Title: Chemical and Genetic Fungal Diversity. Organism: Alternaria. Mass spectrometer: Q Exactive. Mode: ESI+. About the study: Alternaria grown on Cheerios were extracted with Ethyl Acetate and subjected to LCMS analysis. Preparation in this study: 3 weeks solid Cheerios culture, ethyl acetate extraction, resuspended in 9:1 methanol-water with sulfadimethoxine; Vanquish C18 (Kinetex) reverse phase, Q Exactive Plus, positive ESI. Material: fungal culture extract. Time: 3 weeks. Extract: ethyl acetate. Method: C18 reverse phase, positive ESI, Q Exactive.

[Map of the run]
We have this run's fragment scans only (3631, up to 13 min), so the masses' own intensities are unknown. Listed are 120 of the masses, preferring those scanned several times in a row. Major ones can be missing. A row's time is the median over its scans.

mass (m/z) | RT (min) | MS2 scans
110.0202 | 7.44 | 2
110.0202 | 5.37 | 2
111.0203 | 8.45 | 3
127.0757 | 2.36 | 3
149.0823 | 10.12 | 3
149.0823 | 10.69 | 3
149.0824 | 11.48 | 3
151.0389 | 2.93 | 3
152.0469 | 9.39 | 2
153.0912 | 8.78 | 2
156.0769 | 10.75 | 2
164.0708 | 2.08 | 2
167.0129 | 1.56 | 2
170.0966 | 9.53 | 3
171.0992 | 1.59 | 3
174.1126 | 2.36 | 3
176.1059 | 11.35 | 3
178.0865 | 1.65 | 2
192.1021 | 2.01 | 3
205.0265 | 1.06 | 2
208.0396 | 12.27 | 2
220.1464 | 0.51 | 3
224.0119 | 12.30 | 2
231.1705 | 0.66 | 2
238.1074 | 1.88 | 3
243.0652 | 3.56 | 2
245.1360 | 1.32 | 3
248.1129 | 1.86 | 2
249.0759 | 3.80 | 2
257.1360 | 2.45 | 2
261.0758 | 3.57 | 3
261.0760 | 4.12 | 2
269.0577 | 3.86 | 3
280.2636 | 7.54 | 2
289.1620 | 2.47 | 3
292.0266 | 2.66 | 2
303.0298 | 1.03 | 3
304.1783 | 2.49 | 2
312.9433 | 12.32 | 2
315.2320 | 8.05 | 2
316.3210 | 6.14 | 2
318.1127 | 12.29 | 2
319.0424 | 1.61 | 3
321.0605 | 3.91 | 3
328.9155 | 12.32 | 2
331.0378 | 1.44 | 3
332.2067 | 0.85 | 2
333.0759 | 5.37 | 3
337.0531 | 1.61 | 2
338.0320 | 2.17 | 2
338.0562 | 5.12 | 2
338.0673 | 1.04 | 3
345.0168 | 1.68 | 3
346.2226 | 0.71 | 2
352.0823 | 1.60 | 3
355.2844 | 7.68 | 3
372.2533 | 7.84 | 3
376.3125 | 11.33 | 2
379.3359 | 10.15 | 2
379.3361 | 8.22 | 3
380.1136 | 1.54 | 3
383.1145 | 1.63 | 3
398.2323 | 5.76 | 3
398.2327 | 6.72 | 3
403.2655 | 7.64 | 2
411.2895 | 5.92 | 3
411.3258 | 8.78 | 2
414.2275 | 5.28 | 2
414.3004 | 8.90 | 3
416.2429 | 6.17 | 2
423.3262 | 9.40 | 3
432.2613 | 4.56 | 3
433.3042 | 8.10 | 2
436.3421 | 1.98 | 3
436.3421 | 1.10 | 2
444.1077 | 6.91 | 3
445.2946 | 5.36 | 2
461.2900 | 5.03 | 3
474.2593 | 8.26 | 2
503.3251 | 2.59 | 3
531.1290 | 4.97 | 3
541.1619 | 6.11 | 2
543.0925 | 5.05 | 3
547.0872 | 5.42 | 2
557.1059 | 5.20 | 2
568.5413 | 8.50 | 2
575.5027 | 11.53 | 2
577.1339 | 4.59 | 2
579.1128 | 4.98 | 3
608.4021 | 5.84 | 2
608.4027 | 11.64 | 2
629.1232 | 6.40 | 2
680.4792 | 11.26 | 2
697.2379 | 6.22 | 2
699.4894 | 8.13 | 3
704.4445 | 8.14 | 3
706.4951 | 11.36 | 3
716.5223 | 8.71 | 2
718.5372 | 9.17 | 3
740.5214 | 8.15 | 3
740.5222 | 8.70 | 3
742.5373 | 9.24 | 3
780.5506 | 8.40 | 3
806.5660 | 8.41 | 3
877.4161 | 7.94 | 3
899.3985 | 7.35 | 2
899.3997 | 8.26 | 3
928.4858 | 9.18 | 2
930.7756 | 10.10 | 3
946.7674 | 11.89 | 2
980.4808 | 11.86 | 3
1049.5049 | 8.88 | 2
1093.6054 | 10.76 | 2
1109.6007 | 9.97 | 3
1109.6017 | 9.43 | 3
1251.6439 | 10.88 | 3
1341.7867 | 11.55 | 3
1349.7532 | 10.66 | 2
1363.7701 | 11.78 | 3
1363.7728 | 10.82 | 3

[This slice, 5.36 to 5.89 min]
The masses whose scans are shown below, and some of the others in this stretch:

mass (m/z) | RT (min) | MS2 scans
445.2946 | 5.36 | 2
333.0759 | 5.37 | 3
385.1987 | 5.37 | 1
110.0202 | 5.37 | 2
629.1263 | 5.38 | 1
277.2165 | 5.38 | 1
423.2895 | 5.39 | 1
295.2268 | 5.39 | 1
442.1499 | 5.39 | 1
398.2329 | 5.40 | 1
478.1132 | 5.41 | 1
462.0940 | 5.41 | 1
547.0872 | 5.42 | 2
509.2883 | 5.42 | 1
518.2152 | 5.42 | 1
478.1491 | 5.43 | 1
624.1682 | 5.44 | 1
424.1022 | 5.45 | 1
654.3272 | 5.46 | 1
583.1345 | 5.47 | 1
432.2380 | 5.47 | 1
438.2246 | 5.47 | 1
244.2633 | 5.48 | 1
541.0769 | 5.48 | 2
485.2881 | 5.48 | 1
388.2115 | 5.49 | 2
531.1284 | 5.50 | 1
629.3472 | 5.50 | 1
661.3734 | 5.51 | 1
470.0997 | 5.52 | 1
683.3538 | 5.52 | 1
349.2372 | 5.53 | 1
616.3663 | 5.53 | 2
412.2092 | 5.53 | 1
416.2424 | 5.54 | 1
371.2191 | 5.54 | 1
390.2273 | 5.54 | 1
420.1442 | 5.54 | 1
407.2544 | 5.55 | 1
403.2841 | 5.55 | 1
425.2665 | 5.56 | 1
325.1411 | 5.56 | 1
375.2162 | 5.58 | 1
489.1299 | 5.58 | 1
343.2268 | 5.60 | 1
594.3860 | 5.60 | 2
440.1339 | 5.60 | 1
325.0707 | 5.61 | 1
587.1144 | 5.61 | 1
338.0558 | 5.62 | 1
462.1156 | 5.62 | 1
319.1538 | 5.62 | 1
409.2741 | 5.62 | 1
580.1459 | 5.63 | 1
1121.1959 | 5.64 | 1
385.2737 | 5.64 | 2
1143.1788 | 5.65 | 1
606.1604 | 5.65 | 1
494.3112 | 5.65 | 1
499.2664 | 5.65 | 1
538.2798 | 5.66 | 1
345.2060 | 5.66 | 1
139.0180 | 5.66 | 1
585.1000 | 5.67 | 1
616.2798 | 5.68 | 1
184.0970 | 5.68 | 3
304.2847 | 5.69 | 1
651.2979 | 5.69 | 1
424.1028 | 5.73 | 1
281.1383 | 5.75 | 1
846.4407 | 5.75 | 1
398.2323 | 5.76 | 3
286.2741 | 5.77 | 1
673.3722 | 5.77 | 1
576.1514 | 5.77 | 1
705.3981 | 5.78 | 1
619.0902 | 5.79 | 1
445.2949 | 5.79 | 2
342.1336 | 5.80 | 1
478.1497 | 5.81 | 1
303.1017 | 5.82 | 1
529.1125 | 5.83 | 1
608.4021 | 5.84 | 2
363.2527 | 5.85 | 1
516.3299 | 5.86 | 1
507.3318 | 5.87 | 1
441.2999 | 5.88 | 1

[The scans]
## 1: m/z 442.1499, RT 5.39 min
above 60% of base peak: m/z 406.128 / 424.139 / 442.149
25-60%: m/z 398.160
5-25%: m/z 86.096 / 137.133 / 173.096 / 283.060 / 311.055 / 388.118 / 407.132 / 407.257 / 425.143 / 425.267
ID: Likely formula C23H23NO8 ([M+H]+, ion C23H24NO8+). Estimated probability 0.85.
Peak formulas, by exact mass: 86.096 C5H12N+; 137.133 C10H17+; 173.096 C12H13O+; 283.060 C16H11O5+; 311.055 C17H11O6+; 388.118 C23H18NO5+ (loss of 3 H2O); 398.160 C22H24NO6+ (loss of CO2); 406.128 C23H20NO6+ (loss of 2 H2O); 424.139 C23H22NO7+ (loss of H2O); 442.149 precursor

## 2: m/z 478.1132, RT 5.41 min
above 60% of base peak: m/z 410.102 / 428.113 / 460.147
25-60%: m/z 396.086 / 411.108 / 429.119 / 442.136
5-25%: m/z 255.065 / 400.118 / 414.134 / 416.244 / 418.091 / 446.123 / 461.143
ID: Precursor loses HCl to 442.136.

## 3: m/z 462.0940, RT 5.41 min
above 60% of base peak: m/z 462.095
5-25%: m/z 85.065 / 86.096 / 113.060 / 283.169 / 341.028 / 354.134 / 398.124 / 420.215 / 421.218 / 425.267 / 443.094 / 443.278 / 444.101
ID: Small ions: 113.060 C6H9O2+, 86.096 C5H12N+, 85.065 C5H9O+.

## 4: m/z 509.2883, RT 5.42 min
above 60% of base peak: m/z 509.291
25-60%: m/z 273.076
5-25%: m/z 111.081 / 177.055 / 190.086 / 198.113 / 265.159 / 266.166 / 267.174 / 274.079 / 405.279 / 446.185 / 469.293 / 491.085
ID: Small ions: 111.081 C7H11O+.

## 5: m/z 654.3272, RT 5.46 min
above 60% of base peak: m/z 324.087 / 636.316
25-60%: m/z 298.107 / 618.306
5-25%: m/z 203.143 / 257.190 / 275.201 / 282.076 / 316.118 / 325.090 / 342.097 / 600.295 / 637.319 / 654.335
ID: Likely formula C36H47NO10 ([M+H]+, ion C36H48NO10+). Estimated probability 0.96. Likely class: Naphthalenes.
Peak formulas, by exact mass: 203.143 C14H19O+; 257.190 C18H25O+; 275.201 C18H27O2+; 282.076 C16H12NO4+; 298.107 C17H16NO4+; 316.118 C17H18NO5+; 324.087 C18H14NO5+; 342.097 C18H16NO6+; 600.295 C36H42NO7+ (loss of 3 H2O); 618.306 C36H44NO8+ (loss of 2 H2O); 636.316 C36H46NO9+ (loss of H2O); 654.335 precursor

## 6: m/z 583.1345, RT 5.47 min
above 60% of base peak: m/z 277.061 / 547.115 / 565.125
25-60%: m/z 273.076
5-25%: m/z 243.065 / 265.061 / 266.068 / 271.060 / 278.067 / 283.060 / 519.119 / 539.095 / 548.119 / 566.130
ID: Level 4: C21H20F2N8O10 | [M+H]+.
Peak formulas, by exact mass: 519.119 C20H17F2N8O7+ (loss of CH2O2 + H2O); 547.115 C21H17F2N8O8+ (loss of 2 H2O); 565.125 C21H19F2N8O9+ (loss of H2O)

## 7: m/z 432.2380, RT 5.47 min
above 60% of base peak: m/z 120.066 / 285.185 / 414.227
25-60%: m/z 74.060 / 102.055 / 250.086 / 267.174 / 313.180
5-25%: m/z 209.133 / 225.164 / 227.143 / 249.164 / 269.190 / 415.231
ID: Likely formula C24H33NO6 ([M+H]+, ion C24H34NO6+). Estimated probability 0.70.
Peak formulas, by exact mass: 74.060 C3H8NO+; 102.055 C4H8NO2+; 120.066 C4H10NO3+; 209.133 C16H17+; 225.164 C17H21+; 227.143 C16H19O+; 249.164 C19H21+; 267.174 C19H23O+; 269.190 C19H25O+; 285.185 C19H25O2+; 313.180 C20H25O3+; 414.227 C24H32NO5+ (loss of H2O)

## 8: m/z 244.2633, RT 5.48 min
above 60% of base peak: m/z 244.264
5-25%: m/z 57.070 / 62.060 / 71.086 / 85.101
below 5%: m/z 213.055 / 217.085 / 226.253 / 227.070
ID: Likely formula C15H33NO ([M+H]+, ion C15H34NO+). Estimated probability 0.99.
Peak formulas, by exact mass: 57.070 C4H9+; 62.060 C2H8NO+; 71.086 C5H11+; 85.101 C6H13+; 244.264 precursor
Candidates for C15H33NO [M+H]+, with the chance of each: 0.16 2-(tridecan-2-ylamino)ethanol, CCCCCCCCCCCC(C)NCCO; 0.84 not listed

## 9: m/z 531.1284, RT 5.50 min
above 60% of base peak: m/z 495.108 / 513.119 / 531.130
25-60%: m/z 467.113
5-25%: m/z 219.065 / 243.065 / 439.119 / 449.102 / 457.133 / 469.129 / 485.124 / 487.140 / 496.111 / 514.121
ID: Ion formula C29H23O10+; adduct and structure open. Estimated probability 1.00.
Peak formulas, by exact mass: 219.065 C12H11O4+; 243.065 C14H11O4+; 439.119 C27H19O6+ (loss of C2H4O4); 449.102 C28H17O6+; 467.113 C28H19O7+ (loss of CH2O2 + H2O); 469.129 C28H21O7+ (loss of CH2O3); 485.124 C28H21O8+ (loss of CH2O2); 487.140 C28H23O8+ (loss of CO2); 495.108 C29H19O8+ (loss of 2 H2O); 513.119 C29H21O9+ (loss of H2O); 531.130 precursor

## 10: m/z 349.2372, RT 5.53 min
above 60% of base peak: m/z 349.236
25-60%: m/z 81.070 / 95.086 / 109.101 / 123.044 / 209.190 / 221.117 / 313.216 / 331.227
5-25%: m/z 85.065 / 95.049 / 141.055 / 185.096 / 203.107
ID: Ion formula C21H33O4+; adduct and structure open. Estimated probability 1.00. Likely class: Prenol lipids.
Peak formulas, by exact mass: 81.070 C6H9+; 85.065 C5H9O+; 95.049 C6H7O+; 95.086 C7H11+; 109.101 C8H13+; 123.044 C7H7O2+; 141.055 C7H9O3+; 185.096 C13H13O+; 203.107 C13H15O2+; 209.190 C14H25O+; 221.117 C13H17O3+; 313.216 C21H29O2+ (loss of 2 H2O); 331.227 C21H31O3+ (loss of H2O); 349.236 precursor

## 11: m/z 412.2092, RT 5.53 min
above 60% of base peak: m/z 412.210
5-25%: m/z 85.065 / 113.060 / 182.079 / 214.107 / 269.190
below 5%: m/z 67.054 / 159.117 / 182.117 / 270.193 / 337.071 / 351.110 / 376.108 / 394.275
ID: Likely formula C22H31NO5 ([M+Na]+, ion C22H31NNaO5+). Estimated probability 0.93.
Peak formulas, by exact mass: 67.054 C5H7+; 85.065 C5H9O+; 113.060 C6H9O2+; 159.117 C12H15+; 182.079 C7H13NNaO3+; 182.117 C10H16NO2+; 214.107 C10H16NO4+; 269.190 C19H25O+; 412.210 precursor

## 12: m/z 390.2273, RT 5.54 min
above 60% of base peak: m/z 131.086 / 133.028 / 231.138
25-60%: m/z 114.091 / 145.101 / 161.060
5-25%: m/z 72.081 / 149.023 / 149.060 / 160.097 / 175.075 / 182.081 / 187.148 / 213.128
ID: Comes out with scan 11, and the two masses fit one molecule, C22H31NO5, as [M+Na]+ there and [M+H]+ here. The ion is then C22H32NO5+.
Peak formulas, by exact mass: 72.081 C4H10N+; 114.091 C6H12NO+; 131.086 C10H11+; 133.028 C8H5O2+; 145.101 C11H13+; 149.023 C8H5O3+; 149.060 C9H9O2+; 160.097 C7H14NO3+; 161.060 C10H9O2+; 175.075 C11H11O2+; 182.081 C9H12NO3+; 187.148 C14H19+; 213.128 C15H17O+; 231.138 C15H19O2+

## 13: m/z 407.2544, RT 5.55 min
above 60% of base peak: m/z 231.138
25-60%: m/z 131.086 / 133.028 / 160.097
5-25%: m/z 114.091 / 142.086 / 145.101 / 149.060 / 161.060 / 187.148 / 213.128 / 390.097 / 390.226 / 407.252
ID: Comes out with scan 11, and together they fit one molecule, C22H31NO5, as [M+Na]+ there and [M+NH4]+ here. So this ion is probably C22H35N2O5+.
Peak formulas, by exact mass: 114.091 C6H12NO+; 131.086 C10H11+; 133.028 C8H5O2+; 142.086 C7H12NO2+; 145.101 C11H13+; 149.060 C9H9O2+; 160.097 C7H14NO3+; 161.060 C10H9O2+; 187.148 C14H19+; 213.128 C15H17O+; 231.138 C15H19O2+; 390.226 C22H32NO5+ (loss of NH3); 407.252 precursor

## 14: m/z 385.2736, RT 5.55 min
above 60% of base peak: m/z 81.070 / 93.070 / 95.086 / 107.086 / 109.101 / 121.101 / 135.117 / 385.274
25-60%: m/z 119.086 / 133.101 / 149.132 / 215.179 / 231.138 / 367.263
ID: Ion formula C25H37O3+; adduct and structure open. Estimated probability 1.00. Likely class: Prenol lipids.
Peak formulas, by exact mass: 81.070 C6H9+; 93.070 C7H9+; 95.086 C7H11+; 107.086 C8H11+; 109.101 C8H13+; 119.086 C9H11+; 121.101 C9H13+; 133.101 C10H13+; 135.117 C10H15+; 149.132 C11H17+; 215.179 C16H23+; 231.138 C15H19O2+; 367.263 C25H35O2+ (loss of H2O); 385.274 precursor

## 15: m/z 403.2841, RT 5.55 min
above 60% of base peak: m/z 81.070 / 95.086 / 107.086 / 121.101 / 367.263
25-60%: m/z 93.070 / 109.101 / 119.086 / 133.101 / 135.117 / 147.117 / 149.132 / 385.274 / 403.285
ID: Formula C25H38O4, ion [M+H]+. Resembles terpestacin (O=C1C(O)=C(C(C)CO)C2CC=C(C)C(O)CCC(C)=CCCC(C)=CCC12C) but not peak for peak; possibly an isomer. Ambiguous: CC1=CCC2(C)C(=O)C(=O)C(=C(C)CO)C2CCC(C)C(O)CCC(C)=CCC1 fits too. Class: Organic oxygen compounds > Organooxygen compounds.
Peak formulas, by exact mass: 95.086 C7H11+; 107.086 C8H11+; 109.101 C8H13+; 119.086 C9H11+; 121.101 C9H13+; 133.101 C10H13+; 135.117 C10H15+; 147.117 C11H15+; 149.132 C11H17+; 367.263 C25H35O2+ (loss of 2 H2O); 385.274 C25H37O3+ (loss of H2O); 403.285 precursor

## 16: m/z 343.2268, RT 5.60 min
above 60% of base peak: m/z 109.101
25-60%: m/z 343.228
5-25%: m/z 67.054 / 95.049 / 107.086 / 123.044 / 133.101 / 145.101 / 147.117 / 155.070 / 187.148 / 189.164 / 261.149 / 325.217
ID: Ion formula C22H31O3+; adduct and structure open. Estimated probability 1.00. Likely class: Prenol lipids.
Peak formulas, by exact mass: 67.054 C5H7+; 95.049 C6H7O+; 107.086 C8H11+; 109.101 C8H13+; 123.044 C7H7O2+; 133.101 C10H13+; 145.101 C11H13+; 147.117 C11H15+; 155.070 C8H11O3+; 187.148 C14H19+; 189.164 C14H21+; 261.149 C16H21O3+ (loss of C6H10); 325.217 C22H29O2+ (loss of H2O); 343.228 precursor

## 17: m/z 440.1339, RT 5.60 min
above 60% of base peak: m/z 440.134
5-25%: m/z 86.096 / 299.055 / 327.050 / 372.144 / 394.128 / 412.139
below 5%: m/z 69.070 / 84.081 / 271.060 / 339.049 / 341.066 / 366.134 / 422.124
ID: Ion formula C23H22NO8+; adduct and structure open. Estimated probability 0.97.
Peak formulas, by exact mass: 69.070 C5H9+; 84.081 C5H10N+; 86.096 C5H12N+; 271.060 C15H11O5+; 299.055 C16H11O6+; 327.050 C17H11O7+; 341.066 C18H13O7+ (loss of C5H9NO); 366.134 C21H20NO5+ (loss of C2H2O3); 394.128 C22H20NO6+ (loss of CH2O2); 412.139 C22H22NO7+ (loss of CO); 422.124 C23H20NO7+ (loss of H2O); 440.134 precursor

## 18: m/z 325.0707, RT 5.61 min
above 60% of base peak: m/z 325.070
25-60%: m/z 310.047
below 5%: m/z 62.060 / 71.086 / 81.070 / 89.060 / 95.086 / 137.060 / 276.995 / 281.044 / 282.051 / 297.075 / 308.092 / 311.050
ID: Likely Sterigmatocystin, COc1cc2c(c3oc4cccc(O)c4c(=O)c13)C1C=COC1O2 (C18H12O6, [M+H]+). Estimated probability 0.71. Likely class: Benzopyrans.
Peak formulas, by exact mass: 281.044 C16H9O5+ (loss of C2H4O); 297.075 C17H13O5+ (loss of CO); 310.047 C17H10O6+•; 325.070 precursor
Candidates for C18H12O6 [M+H]+, with the chance of each: 0.71 Sterigmatocystin, COc1cc2c(c3oc4cccc(O)c4c(=O)c13)C1C=COC1O2; 0.03 4-(furan-3-yl)-3,8-dihydroxy-1-methoxyxanthen-9-one, COc1cc(O)c(-c2ccoc2)c2oc3cccc(O)c3c(=O)c12; 0.26 not listed

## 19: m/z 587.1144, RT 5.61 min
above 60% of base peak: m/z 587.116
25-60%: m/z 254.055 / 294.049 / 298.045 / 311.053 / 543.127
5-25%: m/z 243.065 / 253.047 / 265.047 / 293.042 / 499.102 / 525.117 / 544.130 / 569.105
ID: Tentative composition C29H24NaO12+. This ion alone may not settle the call. Estimated probability 0.50.
Peak formulas, by exact mass: 243.065 C14H11O4+; 253.047 C13H10NaO4+; 254.055 C13H11NaO4+•; 265.047 C14H10NaO4+; 293.042 C15H10NaO5+; 294.049 C15H11NaO5+•; 298.045 C14H11NaO6+•; 311.053 C15H12NaO6+; 499.102 C28H19O9+; 525.117 C28H22NaO9+ (loss of CH2O3); 543.127 C28H24NaO10+ (loss of CO2); 569.105 C29H22NaO11+ (loss of H2O); 587.116 precursor

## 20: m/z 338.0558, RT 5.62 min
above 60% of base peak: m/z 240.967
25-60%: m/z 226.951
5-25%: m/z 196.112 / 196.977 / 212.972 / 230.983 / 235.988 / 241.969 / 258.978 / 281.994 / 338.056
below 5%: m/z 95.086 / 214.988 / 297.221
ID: Likely inorganic or metal-containing ion. Estimated probability 0.80.

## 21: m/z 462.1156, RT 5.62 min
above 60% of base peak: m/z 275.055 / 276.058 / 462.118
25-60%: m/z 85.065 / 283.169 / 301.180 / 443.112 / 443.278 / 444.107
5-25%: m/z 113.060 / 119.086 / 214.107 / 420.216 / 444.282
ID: Ion formula C23H21NNaO8+; adduct and structure open. This ion alone may not settle the call.

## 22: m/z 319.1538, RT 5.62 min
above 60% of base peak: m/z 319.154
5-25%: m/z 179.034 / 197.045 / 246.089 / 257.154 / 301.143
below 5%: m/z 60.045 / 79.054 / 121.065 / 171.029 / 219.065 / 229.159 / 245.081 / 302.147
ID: Likely formula C18H22O5 ([M+H]+, ion C18H23O5+). Estimated probability 0.94.
Peak formulas, by exact mass: 79.054 C6H7+; 121.065 C8H9O+; 171.029 C7H7O5+; 179.034 C9H7O4+; 197.045 C9H9O5+; 219.065 C12H11O4+; 229.159 C16H21O+ (loss of C2H2O4); 245.081 C14H13O4+ (loss of C4H10O); 246.089 C14H14O4+•; 257.154 C17H21O2+ (loss of CH2O3); 301.143 C18H21O4+ (loss of H2O); 319.154 precursor

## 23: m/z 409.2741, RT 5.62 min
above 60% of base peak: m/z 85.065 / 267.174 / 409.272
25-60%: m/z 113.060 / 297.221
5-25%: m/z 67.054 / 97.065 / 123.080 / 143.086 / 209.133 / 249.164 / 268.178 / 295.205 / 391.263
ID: Tentative composition C27H37O3+. Estimated probability 0.55.
Peak formulas, by exact mass: 67.054 C5H7+; 85.065 C5H9O+; 97.065 C6H9O+; 113.060 C6H9O2+; 123.080 C8H11O+; 143.086 C11H11+; 209.133 C16H17+; 249.164 C19H21+; 267.174 C19H23O+; 295.205 C21H27O+; 297.221 C21H29O+; 391.263 C27H35O2+ (loss of H2O); 409.272 precursor

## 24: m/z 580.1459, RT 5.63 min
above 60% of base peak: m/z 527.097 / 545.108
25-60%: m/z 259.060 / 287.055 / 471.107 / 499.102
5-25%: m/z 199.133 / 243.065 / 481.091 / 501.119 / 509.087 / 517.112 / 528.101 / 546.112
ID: Likely formula C29H22O12 ([M+NH4]+, ion C29H26NO12+). Estimated probability 0.99.
Peak formulas, by exact mass: 243.065 C14H11O4+; 259.060 C14H11O5+; 287.055 C15H11O6+; 471.107 C27H19O8+; 481.091 C28H17O8+; 499.102 C28H19O9+; 501.119 C28H21O9+ (loss of CH5NO3); 509.087 C29H17O9+; 517.112 C28H21O10+ (loss of CH5NO2); 527.097 C29H19O10+ (loss of 2 H2O + NH3); 545.108 C29H21O11+ (loss of H2O + NH3)

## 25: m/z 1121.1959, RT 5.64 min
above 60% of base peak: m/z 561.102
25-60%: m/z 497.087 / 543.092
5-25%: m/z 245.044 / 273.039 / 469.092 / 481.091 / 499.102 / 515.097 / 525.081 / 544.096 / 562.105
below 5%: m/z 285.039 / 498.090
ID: Tentative composition C58H41O24+. This ion alone may not settle the call. Some main peaks are unassigned, so the spectrum may be mixed.

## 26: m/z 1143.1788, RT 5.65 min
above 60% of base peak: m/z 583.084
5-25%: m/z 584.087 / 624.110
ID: Ion formula C58H40NaO24+; adduct and structure open. This ion alone may not settle the call. Some main peaks are unassigned, so the spectrum may be mixed.

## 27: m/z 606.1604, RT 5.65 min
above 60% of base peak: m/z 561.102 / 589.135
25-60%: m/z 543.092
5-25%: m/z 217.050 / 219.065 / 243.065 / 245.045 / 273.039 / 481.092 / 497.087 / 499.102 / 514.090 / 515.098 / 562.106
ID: Tentative composition C31H28NO12+. Estimated probability 0.80.
Peak formulas, by exact mass: 217.050 C12H9O4+; 219.065 C12H11O4+; 243.065 C14H11O4+; 245.045 C13H9O5+; 273.039 C14H9O6+; 481.092 C28H17O8+; 497.087 C28H17O9+; 499.102 C28H19O9+; 514.090 C28H18O10+•; 515.098 C28H19O10+ (loss of C3H9NO2); 543.092 C29H19O11+; 561.102 C29H21O12+ (loss of C2H7N); 589.135 C31H25O12+ (loss of NH3)

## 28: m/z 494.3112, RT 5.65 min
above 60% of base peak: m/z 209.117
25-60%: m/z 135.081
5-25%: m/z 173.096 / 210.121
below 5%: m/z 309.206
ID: Likely CCCCOCCOCC(O)COc1ccc(C(C)(C)c2ccc(OCC(O)CO)cc2)cc1 (C27H40O7, [M+NH4]+). Estimated probability 0.78. Likely class: Benzene and substituted derivatives.
Peak formulas, by exact mass: 135.081 C9H11O+; 173.096 C12H13O+; 209.117 C12H17O3+; 309.206 C18H29O4+
Candidates for C27H40O7 [M+NH4]+, with the chance of each: 0.78 CCCCOCCOCC(O)COc1ccc(C(C)(C)c2ccc(OCC(O)CO)cc2)cc1; 0.22 not listed

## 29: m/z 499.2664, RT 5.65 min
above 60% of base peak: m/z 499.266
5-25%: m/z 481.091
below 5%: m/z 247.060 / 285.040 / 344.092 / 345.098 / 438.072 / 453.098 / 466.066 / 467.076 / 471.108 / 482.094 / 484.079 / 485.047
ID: Appears at about the same time as scan 28, and the two masses fit one molecule, C27H40O7, as [M+NH4]+ there and [M+Na]+ here. That would make the ion C27H40NaO7+.

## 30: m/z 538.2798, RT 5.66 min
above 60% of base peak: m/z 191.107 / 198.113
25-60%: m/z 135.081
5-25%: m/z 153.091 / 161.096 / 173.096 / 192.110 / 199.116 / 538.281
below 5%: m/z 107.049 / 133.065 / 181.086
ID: Candidate ion formulas, none certain: C31H40NO7+ 0.84. Under C31H40NO7+: assigned product ions: 198.113 C10H16NO3+, 191.107 C12H15O2+, 181.086 C10H13O3+, 173.096 C12H13O+, 161.096 C11H13O+, 153.091 C9H13O2+, 135.081 C9H11O+, 107.049 C7H7O+.

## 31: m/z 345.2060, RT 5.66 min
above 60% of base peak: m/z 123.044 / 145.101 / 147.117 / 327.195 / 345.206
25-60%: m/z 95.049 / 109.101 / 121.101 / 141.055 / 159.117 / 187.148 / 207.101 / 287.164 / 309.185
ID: Ion formula C21H29O4+; adduct and structure open. Estimated probability 1.00.
Peak formulas, by exact mass: 95.049 C6H7O+; 109.101 C8H13+; 121.101 C9H13+; 123.044 C7H7O2+; 141.055 C7H9O3+; 145.101 C11H13+; 147.117 C11H15+; 159.117 C12H15+; 187.148 C14H19+; 207.101 C12H15O3+; 287.164 C18H23O3+ (loss of C3H6O); 309.185 C21H25O2+ (loss of 2 H2O); 327.195 C21H27O3+ (loss of H2O); 345.206 precursor

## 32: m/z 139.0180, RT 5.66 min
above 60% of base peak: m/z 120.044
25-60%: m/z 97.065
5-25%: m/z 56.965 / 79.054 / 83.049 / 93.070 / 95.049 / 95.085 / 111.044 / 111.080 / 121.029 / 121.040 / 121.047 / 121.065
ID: Probably not a sample metabolite as such: calcium adduct ion, CaC4H7N2O+. This scan alone may not settle the call. Estimated probability 0.77.

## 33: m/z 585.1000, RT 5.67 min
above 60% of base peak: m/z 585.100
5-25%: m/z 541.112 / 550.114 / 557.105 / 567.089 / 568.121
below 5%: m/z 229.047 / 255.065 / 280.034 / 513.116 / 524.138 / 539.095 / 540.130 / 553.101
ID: Comes out with scan 24, and together they fit one molecule, C29H22O12, as [M+NH4]+ there and [M+Na]+ here. That would make the ion C29H22NaO12+.
Peak formulas, by exact mass: 229.047 C11H10NaO4+; 255.065 C15H11O4+; 280.034 C14H9NaO5+•; 513.116 C27H22NaO9+ (loss of C2O3); 539.095 C28H20NaO10+ (loss of CH2O2); 541.112 C28H22NaO10+ (loss of CO2); 557.105 C28H22NaO11+ (loss of CO); 567.089 C29H20NaO11+ (loss of H2O); 585.100 precursor

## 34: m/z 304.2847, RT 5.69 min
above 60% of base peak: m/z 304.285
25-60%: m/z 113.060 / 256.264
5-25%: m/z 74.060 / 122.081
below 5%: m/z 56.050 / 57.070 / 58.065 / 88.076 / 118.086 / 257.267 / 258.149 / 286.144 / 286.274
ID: Ion formula C17H38NO3+; adduct and structure open. Estimated probability 0.99. Likely class: Organonitrogen compounds.
Peak formulas, by exact mass: 56.050 C3H6N+; 57.070 C4H9+; 58.065 C3H8N+; 74.060 C3H8NO+; 88.076 C4H10NO+; 113.060 C6H9O2+; 118.086 C5H12NO2+; 122.081 C4H12NO3+; 256.264 C16H34NO+ (loss of CH4O2); 286.274 C17H36NO2+ (loss of H2O); 304.285 precursor

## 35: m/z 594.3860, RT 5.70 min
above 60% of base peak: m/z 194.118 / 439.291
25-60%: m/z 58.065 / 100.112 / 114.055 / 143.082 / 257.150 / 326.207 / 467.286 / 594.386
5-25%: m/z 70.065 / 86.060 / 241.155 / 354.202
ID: Likely formula C30H51N5O7 ([M+H]+, ion C30H52N5O7+). Estimated probability 1.00. Likely class: Peptidomimetics.
Peak formulas, by exact mass: 58.065 C3H8N+; 70.065 C4H8N+; 86.060 C4H8NO+; 100.112 C6H14N+; 114.055 C5H8NO2+; 143.082 C6H11N2O2+; 194.118 C11H16NO2+; 241.155 C12H21N2O3+; 257.150 C12H21N2O4+; 326.207 C16H28N3O4+; 354.202 C17H28N3O5+; 439.291 C22H39N4O5+; 467.286 C23H39N4O6+; 594.386 precursor

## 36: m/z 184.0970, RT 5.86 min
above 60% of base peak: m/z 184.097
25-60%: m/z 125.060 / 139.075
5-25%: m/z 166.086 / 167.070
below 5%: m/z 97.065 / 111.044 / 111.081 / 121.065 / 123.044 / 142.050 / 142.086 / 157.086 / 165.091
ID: Likely formula C9H13NO3 ([M+H]+, ion C9H14NO3+). Estimated probability 0.92.
Peak formulas, by exact mass: 97.065 C6H9O+ (loss of C3H5NO2); 111.044 C6H7O2+ (loss of C3H7NO); 111.081 C7H11O+ (loss of C2H3NO2); 121.065 C8H9O+ (loss of CH5NO2); 123.044 C7H7O2+ (loss of C2H7NO); 125.060 C7H9O2+ (loss of C2H5NO); 139.075 C8H11O2+ (loss of CH3NO); 142.050 C6H8NO3+ (loss of C3H6); 142.086 C7H12NO2+ (loss of C2H2O); 157.086 C8H13O3+ (loss of HCN); 166.086 C9H12NO2+ (loss of H2O); 167.070 C9H11O3+ (loss of NH3); 184.097 precursor
Candidates for C9H13NO3 [M+H]+, with the chance of each: 0.15 3-Aipta, CC(=O)C1=C(O)C(C(C)C)NC1=O; 0.85 not listed

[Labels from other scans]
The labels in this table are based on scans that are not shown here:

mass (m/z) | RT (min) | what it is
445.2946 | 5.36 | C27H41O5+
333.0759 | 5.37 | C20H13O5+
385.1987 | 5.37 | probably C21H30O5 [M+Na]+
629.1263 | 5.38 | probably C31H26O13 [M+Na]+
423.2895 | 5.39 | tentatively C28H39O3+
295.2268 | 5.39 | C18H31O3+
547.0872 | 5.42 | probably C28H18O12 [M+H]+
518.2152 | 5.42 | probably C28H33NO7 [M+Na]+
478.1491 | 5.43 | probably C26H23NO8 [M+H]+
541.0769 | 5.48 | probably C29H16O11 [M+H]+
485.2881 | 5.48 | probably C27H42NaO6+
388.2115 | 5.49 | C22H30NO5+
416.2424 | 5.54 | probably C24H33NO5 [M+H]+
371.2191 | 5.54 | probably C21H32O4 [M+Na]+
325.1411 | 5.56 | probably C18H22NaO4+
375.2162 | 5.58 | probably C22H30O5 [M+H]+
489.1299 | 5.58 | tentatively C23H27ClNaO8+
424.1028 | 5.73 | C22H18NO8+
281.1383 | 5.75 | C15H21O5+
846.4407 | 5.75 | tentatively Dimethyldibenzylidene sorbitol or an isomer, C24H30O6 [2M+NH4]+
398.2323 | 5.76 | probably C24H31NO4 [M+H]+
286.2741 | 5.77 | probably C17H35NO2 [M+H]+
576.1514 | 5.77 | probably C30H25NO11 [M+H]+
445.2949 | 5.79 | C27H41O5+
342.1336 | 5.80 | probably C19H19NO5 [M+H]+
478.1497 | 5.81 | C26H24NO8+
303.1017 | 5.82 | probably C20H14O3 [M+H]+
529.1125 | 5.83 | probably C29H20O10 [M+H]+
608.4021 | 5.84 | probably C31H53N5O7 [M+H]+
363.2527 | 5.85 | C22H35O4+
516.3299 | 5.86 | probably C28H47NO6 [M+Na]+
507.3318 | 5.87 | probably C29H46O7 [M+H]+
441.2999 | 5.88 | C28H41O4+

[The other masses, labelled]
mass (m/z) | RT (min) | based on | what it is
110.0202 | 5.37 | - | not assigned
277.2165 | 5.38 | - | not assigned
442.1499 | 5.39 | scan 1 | probably C23H23NO8 [M+H]+
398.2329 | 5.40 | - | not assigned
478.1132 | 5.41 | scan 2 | not assigned
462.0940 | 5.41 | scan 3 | not assigned
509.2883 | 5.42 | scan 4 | not assigned
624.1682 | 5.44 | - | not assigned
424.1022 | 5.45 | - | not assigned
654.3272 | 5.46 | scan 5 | probably C36H47NO10 [M+H]+
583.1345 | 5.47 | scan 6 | probably C21H20F2N8O10 [M+H]+
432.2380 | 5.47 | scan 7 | probably C24H33NO6 [M+H]+
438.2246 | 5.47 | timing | probably [M+Na]+ of the molecule that gives 416.2424 (C24H33NO5)
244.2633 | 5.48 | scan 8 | probably C15H33NO [M+H]+
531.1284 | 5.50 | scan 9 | C29H23O10+
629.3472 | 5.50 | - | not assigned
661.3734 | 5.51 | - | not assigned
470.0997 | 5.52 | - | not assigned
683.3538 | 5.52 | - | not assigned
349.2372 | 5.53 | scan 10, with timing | probably [M+H]+ of the molecule that gives 371.2191 (C21H32O4)
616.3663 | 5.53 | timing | probably [M+Na]+ of the molecule that gives 594.3860 (C30H51N5O7)
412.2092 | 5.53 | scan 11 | probably C22H31NO5 [M+Na]+
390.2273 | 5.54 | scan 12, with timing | probably [M+H]+ of the molecule that gives 412.2092 (C22H31NO5)
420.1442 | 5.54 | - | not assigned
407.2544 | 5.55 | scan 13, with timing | probably [M+NH4]+ of the molecule that gives 412.2092 (C22H31NO5)
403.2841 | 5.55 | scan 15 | tentatively terpestacin or an isomer, C25H38O4 [M+H]+
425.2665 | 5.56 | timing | probably [M+Na]+ of the molecule that gives 403.2841 (tentatively terpestacin or an isomer)
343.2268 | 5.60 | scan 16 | C22H31O3+
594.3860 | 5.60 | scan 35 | probably C30H51N5O7 [M+H]+
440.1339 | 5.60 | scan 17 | C23H22NO8+
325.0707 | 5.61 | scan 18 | likely Sterigmatocystin, C18H12O6 [M+H]+
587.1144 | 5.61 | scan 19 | tentatively C29H24NaO12+
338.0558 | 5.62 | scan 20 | probably an inorganic or metal-containing ion
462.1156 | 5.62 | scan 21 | probably C23H21NNaO8+
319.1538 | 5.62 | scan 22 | probably C18H22O5 [M+H]+
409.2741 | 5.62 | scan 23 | tentatively C27H37O3+
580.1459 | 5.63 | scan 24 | probably C29H22O12 [M+NH4]+
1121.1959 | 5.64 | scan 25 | tentatively C58H41O24+ (the spectrum may be mixed)
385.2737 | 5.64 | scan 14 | C25H37O3+
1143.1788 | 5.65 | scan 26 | probably C58H40NaO24+ (the spectrum may be mixed)
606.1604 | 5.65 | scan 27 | tentatively C31H28NO12+
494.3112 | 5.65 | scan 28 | likely CCCCOCCOCC(O)COc1ccc(C(C)(C)c2ccc(OCC(O)CO)cc2)cc1, C27H40O7 [M+NH4]+, usually a lab contaminant
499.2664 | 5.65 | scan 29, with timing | probably [M+Na]+ of the molecule that gives 494.3112 (C27H40O7), usually a lab contaminant
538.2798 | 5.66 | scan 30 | not assigned
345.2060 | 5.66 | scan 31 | C21H29O4+
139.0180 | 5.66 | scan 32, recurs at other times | probably a calcium adduct ion (perhaps background, or a peak's tail)
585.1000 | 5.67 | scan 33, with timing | probably [M+Na]+ of the molecule that gives 580.1459 (C29H22O12)
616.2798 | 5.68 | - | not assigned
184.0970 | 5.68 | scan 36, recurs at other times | probably C9H13NO3 [M+H]+ (perhaps background, or a peak's tail)
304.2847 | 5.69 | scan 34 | C17H38NO3+
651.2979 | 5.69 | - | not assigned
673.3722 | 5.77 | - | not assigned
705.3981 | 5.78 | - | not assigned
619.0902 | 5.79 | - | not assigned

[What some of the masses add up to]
- At 5.53 min, 3 masses probably come from one molecule, C22H31NO5: 412.2092 [M+Na]+, 390.2273 [M+H]+ and 407.2544 [M+NH4]+.
- At 5.54 min, 2 masses probably come from one molecule, C24H33NO5: 416.2424 [M+H]+ and 438.2246 [M+Na]+.
- At 5.54 min, 2 masses probably come from one molecule, C21H32O4: 371.2191 [M+Na]+ and 349.2372 [M+H]+.
- At 5.55 min, 2 masses probably come from one molecule, tentatively terpestacin or an isomer (C25H38O4): 403.2841 [M+H]+ and 425.2665 [M+Na]+.
- At 5.60 min, 2 masses probably come from one molecule, C30H51N5O7: 594.3860 [M+H]+ and 616.3663 [M+Na]+.
- At 5.63 min, 2 masses probably come from one molecule, C29H22O12: 580.1459 [M+NH4]+ and 585.1000 [M+Na]+.
- At 5.65 min, 2 masses probably come from one molecule, likely CCCCOCCOCC(O)COc1ccc(C(C)(C)c2ccc(OCC(O)CO)cc2)cc1 (C27H40O7), usually a lab contaminant: 494.3112 [M+NH4]+ and 499.2664 [M+Na]+.